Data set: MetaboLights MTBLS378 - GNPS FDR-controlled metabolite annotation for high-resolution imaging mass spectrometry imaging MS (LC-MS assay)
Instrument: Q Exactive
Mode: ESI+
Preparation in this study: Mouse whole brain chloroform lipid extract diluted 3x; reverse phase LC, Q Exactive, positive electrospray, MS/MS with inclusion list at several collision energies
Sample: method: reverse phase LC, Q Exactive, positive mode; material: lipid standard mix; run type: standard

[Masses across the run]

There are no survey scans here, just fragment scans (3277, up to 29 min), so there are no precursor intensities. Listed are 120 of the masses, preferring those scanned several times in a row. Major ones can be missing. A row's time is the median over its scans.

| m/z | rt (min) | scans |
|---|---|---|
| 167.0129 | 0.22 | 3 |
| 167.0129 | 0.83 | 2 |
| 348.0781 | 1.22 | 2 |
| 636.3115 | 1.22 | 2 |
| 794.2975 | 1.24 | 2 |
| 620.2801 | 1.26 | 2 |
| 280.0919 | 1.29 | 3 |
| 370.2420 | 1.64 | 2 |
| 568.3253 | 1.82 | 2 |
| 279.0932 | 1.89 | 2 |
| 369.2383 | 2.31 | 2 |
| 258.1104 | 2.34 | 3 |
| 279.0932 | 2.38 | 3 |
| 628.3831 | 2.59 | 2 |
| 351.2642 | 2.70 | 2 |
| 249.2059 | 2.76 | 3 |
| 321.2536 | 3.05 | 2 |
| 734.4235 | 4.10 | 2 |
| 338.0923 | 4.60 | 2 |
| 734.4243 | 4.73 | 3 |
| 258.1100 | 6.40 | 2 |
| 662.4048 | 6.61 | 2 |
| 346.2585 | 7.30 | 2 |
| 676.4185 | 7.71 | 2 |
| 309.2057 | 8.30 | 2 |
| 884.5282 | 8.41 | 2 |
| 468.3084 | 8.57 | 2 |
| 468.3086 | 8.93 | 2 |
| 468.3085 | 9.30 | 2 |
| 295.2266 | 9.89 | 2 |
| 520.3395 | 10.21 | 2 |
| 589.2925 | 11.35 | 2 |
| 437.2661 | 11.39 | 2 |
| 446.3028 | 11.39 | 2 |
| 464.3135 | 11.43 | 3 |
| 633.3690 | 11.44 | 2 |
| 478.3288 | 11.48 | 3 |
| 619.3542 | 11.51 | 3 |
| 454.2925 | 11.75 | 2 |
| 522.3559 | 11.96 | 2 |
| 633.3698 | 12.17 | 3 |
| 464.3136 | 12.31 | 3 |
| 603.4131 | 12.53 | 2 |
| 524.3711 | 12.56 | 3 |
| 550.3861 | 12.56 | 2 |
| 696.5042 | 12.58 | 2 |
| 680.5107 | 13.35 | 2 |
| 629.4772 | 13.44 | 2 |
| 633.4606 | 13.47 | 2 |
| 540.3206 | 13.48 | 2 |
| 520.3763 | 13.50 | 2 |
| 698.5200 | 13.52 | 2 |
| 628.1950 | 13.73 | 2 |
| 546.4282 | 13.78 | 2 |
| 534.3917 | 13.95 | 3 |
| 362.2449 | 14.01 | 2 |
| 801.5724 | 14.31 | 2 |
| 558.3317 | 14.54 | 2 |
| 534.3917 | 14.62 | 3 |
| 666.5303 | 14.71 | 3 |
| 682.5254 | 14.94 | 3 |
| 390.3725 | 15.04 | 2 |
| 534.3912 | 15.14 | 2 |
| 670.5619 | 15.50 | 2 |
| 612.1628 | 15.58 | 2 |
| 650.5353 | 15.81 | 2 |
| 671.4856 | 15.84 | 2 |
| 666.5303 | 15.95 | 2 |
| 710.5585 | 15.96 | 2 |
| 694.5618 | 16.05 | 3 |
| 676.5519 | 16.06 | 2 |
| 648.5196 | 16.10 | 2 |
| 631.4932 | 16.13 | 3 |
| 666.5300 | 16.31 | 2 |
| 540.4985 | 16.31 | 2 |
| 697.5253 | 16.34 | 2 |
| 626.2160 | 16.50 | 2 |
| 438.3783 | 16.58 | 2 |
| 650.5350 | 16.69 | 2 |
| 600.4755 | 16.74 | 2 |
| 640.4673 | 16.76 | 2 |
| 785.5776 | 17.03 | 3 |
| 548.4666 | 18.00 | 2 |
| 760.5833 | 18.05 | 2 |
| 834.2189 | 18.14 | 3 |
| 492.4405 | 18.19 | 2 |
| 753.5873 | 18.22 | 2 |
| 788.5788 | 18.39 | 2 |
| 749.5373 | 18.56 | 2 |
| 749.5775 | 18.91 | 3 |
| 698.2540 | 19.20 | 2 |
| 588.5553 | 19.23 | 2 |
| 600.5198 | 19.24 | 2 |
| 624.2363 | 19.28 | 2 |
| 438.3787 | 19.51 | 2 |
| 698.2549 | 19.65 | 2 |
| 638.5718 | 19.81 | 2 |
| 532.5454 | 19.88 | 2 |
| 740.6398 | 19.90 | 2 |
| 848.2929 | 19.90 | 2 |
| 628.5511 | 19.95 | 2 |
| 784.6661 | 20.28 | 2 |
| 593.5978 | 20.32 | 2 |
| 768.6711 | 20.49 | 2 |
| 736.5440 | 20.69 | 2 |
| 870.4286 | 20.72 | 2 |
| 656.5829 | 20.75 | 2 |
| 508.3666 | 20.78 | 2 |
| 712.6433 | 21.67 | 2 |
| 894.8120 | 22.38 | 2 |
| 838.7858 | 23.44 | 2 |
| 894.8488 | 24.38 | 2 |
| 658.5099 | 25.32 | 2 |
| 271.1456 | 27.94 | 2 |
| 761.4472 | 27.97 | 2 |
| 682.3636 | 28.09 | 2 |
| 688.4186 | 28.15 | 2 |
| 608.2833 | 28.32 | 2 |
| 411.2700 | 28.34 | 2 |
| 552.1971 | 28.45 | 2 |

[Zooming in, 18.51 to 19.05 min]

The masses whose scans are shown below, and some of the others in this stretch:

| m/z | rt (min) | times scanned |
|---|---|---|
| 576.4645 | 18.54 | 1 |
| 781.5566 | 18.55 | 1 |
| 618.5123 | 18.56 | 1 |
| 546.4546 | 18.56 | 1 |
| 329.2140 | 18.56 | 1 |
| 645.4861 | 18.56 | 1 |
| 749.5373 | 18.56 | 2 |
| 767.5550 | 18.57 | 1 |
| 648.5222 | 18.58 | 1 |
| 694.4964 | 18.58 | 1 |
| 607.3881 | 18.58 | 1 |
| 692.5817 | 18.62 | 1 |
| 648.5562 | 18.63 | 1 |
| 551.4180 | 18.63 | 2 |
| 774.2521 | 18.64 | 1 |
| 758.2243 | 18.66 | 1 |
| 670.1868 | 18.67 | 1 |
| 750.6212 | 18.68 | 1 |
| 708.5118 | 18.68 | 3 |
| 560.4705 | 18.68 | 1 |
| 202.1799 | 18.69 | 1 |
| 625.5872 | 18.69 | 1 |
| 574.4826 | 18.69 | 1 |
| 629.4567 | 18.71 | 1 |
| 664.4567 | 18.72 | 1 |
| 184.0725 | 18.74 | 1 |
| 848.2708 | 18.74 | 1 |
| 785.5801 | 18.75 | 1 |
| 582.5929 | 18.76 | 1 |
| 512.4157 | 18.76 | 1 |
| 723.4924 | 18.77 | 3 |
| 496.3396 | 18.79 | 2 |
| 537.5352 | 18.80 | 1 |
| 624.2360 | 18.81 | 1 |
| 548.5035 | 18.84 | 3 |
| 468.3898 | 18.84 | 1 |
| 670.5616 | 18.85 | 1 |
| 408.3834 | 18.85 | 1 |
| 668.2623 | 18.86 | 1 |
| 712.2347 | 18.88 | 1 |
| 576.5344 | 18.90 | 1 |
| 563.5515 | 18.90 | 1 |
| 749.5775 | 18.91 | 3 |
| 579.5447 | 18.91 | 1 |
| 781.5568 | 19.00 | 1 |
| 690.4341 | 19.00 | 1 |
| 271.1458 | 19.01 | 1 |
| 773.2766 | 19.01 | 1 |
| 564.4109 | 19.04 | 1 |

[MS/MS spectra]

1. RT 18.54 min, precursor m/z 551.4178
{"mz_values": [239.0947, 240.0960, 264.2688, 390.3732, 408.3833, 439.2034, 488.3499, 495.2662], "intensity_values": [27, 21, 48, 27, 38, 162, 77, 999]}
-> Best ion formula, uncertain: C28H60N2O6P+. Some main peaks are unassigned, so the spectrum may be mixed.

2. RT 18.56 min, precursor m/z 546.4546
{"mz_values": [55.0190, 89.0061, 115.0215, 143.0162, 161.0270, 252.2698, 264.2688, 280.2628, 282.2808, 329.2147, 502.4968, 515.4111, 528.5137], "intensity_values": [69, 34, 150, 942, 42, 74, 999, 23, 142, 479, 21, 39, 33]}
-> Tentative formulas, best first: C31H64NO4S+ 0.34. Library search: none.

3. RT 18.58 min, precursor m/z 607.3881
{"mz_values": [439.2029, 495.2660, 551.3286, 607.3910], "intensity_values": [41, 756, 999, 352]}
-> C38H56O4P+; most likely C38H55O4P as [M+H]+. No structure assigned. A better scan would help confirm this. (p = 0.76).
Possible structures for C38H55O4P [M+H]+ (probability): CC(C)(C)c1ccc(OP(=O)(Oc2ccc(C(C)(C)C)cc2C(C)(C)C)Oc2ccc(C(C)(C)C)cc2C(C)(C)C)cc1 (in silico) (11%) | (2-tert-butylphenyl) bis(2,4-ditert-butylphenyl) phosphate, CC(C)(C)c1ccc(OP(=O)(Oc2ccccc2C(C)(C)C)Oc2ccc(C(C)(C)C)cc2C(C)(C)C)c(C(C)(C)C)c1 (10%) | none of these (79%)
Peak formulas, by exact mass: 439.2029 = C26H32O4P+ | 495.2660 = C30H40O4P+ | 551.3286 = C34H48O4P+ | 607.3910 = precursor

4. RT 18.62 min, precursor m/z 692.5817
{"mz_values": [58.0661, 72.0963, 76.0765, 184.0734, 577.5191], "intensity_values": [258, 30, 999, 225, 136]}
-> Low-mass fragments fit 76.0765 C3H10NO+. Tentative formulas, best first: C42H78NO6+ 0.56. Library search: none.

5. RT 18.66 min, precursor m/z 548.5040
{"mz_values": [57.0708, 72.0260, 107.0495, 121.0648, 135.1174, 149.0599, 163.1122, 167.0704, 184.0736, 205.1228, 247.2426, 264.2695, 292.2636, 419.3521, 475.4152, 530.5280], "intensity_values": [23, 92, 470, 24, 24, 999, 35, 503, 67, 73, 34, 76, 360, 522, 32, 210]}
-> Ion formula C35H66NO3+; adduct and structure open. (p = 0.99).
Peak formulas, by exact mass: 107.0495 = C7H7O+ | 149.0599 = C9H9O2+ | 167.0704 = C9H11O3+ | 205.1228 = C13H17O2+ | 264.2695 = C18H34N+ | 292.2636 = C19H34NO+ | 419.3521 = C27H47O3+

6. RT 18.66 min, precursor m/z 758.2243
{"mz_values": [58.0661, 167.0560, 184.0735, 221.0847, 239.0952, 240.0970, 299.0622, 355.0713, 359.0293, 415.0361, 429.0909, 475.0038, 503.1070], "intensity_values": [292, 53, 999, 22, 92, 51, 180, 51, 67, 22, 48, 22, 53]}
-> Reads as siloxane background ion. (p = 0.95)

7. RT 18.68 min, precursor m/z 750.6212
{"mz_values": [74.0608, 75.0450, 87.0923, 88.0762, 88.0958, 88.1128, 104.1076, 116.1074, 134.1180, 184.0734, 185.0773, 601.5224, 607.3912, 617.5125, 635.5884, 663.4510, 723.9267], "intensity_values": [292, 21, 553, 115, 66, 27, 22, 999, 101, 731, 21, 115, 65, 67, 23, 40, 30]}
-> Low-mass fragments fit 134.1180 C6H16NO2+, 116.1074 C6H14NO+, 88.0762 C4H10NO+, 87.0923 C4H11N2+, 74.0608 C3H8NO+. Formula: undetermined. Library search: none.

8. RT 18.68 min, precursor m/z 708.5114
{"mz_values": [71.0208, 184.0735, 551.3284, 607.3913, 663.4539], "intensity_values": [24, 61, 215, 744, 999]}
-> Losses from the precursor: C2H7N to 663.4539. Tentative formulas, best first: C44H71NO4P+ 0.11. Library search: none.

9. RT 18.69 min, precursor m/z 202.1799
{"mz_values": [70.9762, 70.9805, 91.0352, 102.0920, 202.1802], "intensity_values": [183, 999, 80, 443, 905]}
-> C11H24NO2+; most likely C11H23NO2 as [M+H]+. No structure assigned.

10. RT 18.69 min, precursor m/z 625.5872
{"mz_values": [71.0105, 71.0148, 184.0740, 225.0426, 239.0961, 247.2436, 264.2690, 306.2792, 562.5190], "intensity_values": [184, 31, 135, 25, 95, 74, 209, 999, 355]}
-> Best ion formula, uncertain: C38H77N2O4+. (p = 0.86).
Possible structures for C38H73NO4 [M+NH4]+ (probability): 1-octadecanoyl-N-(acetyl)-sphing-4-enine, CCCCCCCCCCCCCC=CC(O)C(COC(=O)CCCCCCCCCCCCCCCCC)NC(C)=O (10%) | none of these (90%)
Peak formulas, by exact mass: 247.2436 = C18H31+ | 264.2690 = C18H34N+ | 306.2792 = C20H36NO+ | 562.5190 = C36H68NO3+

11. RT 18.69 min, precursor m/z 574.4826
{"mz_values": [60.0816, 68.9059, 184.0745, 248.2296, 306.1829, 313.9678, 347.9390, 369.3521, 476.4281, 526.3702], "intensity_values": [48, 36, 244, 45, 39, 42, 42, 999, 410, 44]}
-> Best ion formula, uncertain: C36H64NO4+. (p = 0.72). Class: Steroids and steroid derivatives.
Peak formulas, by exact mass: 369.3521 = C27H45+ | 476.4281 = C34H54N+

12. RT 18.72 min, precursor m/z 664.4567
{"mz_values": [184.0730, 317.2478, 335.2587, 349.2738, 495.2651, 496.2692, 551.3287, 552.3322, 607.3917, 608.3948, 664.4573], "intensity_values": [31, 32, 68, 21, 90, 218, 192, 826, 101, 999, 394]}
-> Best ion formula, uncertain: C42H64O4P+. What was isolated is the M+1 isotope of that ion.

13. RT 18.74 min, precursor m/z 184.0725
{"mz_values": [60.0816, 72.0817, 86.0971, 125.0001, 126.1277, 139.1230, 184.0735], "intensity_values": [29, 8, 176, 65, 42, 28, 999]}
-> Ion formula C5H15NO4P+; adduct and structure open. (p = 1.00).
Possible structures for C5H14NO4P [M]+ (probability): Phosphocholine, C[N+](C)(C)CCOP(=O)([O-])O (47%) | none of these (53%)
Peak formulas, by exact mass: 60.0816 = C3H10N+ | 72.0817 = C4H10N+ | 86.0971 = C5H12N+ | 125.0001 = C2H6O4P+

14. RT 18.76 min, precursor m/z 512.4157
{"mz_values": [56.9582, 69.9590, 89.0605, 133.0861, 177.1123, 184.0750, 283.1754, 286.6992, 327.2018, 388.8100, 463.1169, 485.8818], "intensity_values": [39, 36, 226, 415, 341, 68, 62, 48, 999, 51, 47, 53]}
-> C26H58NO8+; most likely C26H54O8 as [M+NH4]+. No structure assigned. (p = 0.94).
Possible structures for C26H54O8 [M+NH4]+ (probability): Dodecylheptaglycol, CCCCCCCCCCCCOCCOCCOCCOCCOCCOCCOCCO (13%) | CCCCCCCCCCC(C)OCCOCCOCCOCCOCCOCCOCCO (in silico) (7%) | CCCCCCCC(CCCC)OCCOCCOCCOCCOCCOCCOCCO (6%) | none of these (74%)
Peak formulas, by exact mass: 89.0605 = C4H9O2+ | 133.0861 = C6H13O3+ | 177.1123 = C8H17O4+ | 283.1754 = C12H27O7+ | 327.2018 = C14H31O8+

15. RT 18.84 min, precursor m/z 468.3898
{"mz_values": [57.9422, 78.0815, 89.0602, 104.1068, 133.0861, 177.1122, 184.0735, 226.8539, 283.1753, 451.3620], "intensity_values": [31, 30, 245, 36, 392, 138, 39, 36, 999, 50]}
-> Tentatively Hexaethylene glycol monododecyl ether, CCCCCCCCCCCCOCCOCCOCCOCCOCCOCCO or a related isomer (C24H50O7, [M+NH4]+). (p = 0.51).
Possible structures for C24H50O7 [M+NH4]+ (probability): Hexaethylene glycol monododecyl ether, CCCCCCCCCCCCOCCOCCOCCOCCOCCOCCO (27%) | CCCCCCCCCCC(C)OCCOCCOCCOCCOCCOCCO (in silico) (4%) | CCCCCCCC(CCCC)OCCOCCOCCOCCOCCOCCO (3%) | none of these (66%)
Peak formulas, by exact mass: 283.1753 = C12H27O7+

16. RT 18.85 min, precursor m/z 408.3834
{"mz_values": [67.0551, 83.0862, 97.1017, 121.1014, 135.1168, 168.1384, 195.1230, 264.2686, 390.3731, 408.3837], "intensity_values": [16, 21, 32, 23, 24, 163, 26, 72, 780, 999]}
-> Ion formula C26H50NO2+; adduct and structure open. (p = 0.99).
Peak formulas, by exact mass: 97.1017 = C7H13+ | 168.1384 = C10H18NO+ | 264.2686 = C18H34N+ | 390.3731 = C26H48NO+ | 408.3837 = precursor

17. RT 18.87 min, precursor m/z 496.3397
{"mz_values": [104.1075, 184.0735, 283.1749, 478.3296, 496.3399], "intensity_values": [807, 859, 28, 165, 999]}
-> LPC 16:0, C24H50NO7P, [M+H]+; lysophosphatidylcholine by its class-specific fragments. Branching and the place of the chain on the backbone are not determined.
Peak formulas, by exact mass: 104.1075 = C5H14NO+ | 478.3296 = C24H49NO6P+ | 496.3399 = precursor

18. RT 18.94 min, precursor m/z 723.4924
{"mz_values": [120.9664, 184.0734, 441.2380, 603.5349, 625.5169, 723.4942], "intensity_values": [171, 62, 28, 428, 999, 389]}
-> C39H73NaO8P+; most likely C39H73O8P as [M+Na]+. No structure assigned. (p = 0.97).
Peak formulas, by exact mass: 603.5349 = C37H72NaO4+ | 625.5169 = C39H70NaO4+ | 723.4942 = precursor

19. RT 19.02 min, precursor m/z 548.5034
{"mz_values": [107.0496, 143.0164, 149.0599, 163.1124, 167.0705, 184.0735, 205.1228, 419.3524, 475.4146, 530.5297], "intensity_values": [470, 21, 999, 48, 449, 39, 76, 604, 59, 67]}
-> Likely Irganox 1076, CCCCCCCCCCCCCCCCCCOC(=O)CCc1cc(C(C)(C)C)c(O)c(C(C)(C)C)c1 or a close isomer (C35H62O3, [M+NH4]+). (p = 0.73).
Peak formulas, by exact mass: 107.0496 = C7H7O+ | 149.0599 = C9H9O2+ | 163.1124 = C11H15O+ | 167.0705 = C9H11O3+ | 205.1228 = C13H17O2+ | 419.3524 = C27H47O3+ | 475.4146 = C31H55O3+

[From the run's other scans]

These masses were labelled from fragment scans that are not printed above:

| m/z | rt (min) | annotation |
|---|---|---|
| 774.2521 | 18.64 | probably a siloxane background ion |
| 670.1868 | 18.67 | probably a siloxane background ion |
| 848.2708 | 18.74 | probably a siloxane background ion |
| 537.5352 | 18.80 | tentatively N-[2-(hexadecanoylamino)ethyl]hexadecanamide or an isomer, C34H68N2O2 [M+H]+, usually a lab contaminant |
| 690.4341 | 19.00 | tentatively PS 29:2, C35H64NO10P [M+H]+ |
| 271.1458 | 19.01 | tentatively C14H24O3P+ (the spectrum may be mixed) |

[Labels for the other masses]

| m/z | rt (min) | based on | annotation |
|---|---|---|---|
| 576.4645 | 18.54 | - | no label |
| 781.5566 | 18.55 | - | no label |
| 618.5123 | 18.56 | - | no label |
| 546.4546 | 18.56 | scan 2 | no label |
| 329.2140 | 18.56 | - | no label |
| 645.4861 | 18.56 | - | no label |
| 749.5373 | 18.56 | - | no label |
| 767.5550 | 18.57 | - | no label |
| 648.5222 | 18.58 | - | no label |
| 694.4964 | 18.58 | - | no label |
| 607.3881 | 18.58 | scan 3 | probably C38H55O4P [M+H]+ |
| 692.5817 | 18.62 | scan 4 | no label |
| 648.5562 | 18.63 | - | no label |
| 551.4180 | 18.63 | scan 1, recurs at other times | tentatively C28H60N2O6P+ (the spectrum may be mixed) (perhaps background, or a peak's tail) |
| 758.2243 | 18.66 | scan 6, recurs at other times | probably a siloxane background ion (perhaps background, or a peak's tail) |
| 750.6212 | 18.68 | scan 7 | no label |
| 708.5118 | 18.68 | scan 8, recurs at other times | no label (perhaps background, or a peak's tail) |
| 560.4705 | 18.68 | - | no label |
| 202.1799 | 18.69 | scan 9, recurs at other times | probably C11H23NO2 [M+H]+ (perhaps background, or a peak's tail) |
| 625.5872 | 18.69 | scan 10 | tentatively C38H77N2O4+ |
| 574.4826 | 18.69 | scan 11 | tentatively C36H64NO4+ |
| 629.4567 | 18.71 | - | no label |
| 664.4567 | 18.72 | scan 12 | perhaps an isotope peak of C42H64O4P+ |
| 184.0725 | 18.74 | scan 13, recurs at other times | C5H15NO4P+ (perhaps background, or a peak's tail) |
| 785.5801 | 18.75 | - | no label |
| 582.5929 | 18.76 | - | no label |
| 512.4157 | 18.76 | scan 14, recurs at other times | probably C26H54O8 [M+NH4]+ (perhaps background, or a peak's tail) |
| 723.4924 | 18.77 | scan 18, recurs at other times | probably C39H73O8P [M+Na]+ (perhaps background, or a peak's tail) |
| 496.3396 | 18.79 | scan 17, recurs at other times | LPC 16:0, C24H50NO7P [M+H]+ (perhaps background, or a peak's tail) |
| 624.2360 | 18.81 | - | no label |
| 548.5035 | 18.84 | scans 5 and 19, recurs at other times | likely Irganox 1076 or an isomer, C35H62O3 [M+NH4]+, usually a lab contaminant (perhaps background, or a peak's tail) |
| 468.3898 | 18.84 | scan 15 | tentatively Hexaethylene glycol monododecyl ether or an isomer, C24H50O7 [M+NH4]+, usually a lab contaminant |
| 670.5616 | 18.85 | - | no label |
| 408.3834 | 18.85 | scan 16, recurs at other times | C26H50NO2+ (perhaps background, or a peak's tail) |
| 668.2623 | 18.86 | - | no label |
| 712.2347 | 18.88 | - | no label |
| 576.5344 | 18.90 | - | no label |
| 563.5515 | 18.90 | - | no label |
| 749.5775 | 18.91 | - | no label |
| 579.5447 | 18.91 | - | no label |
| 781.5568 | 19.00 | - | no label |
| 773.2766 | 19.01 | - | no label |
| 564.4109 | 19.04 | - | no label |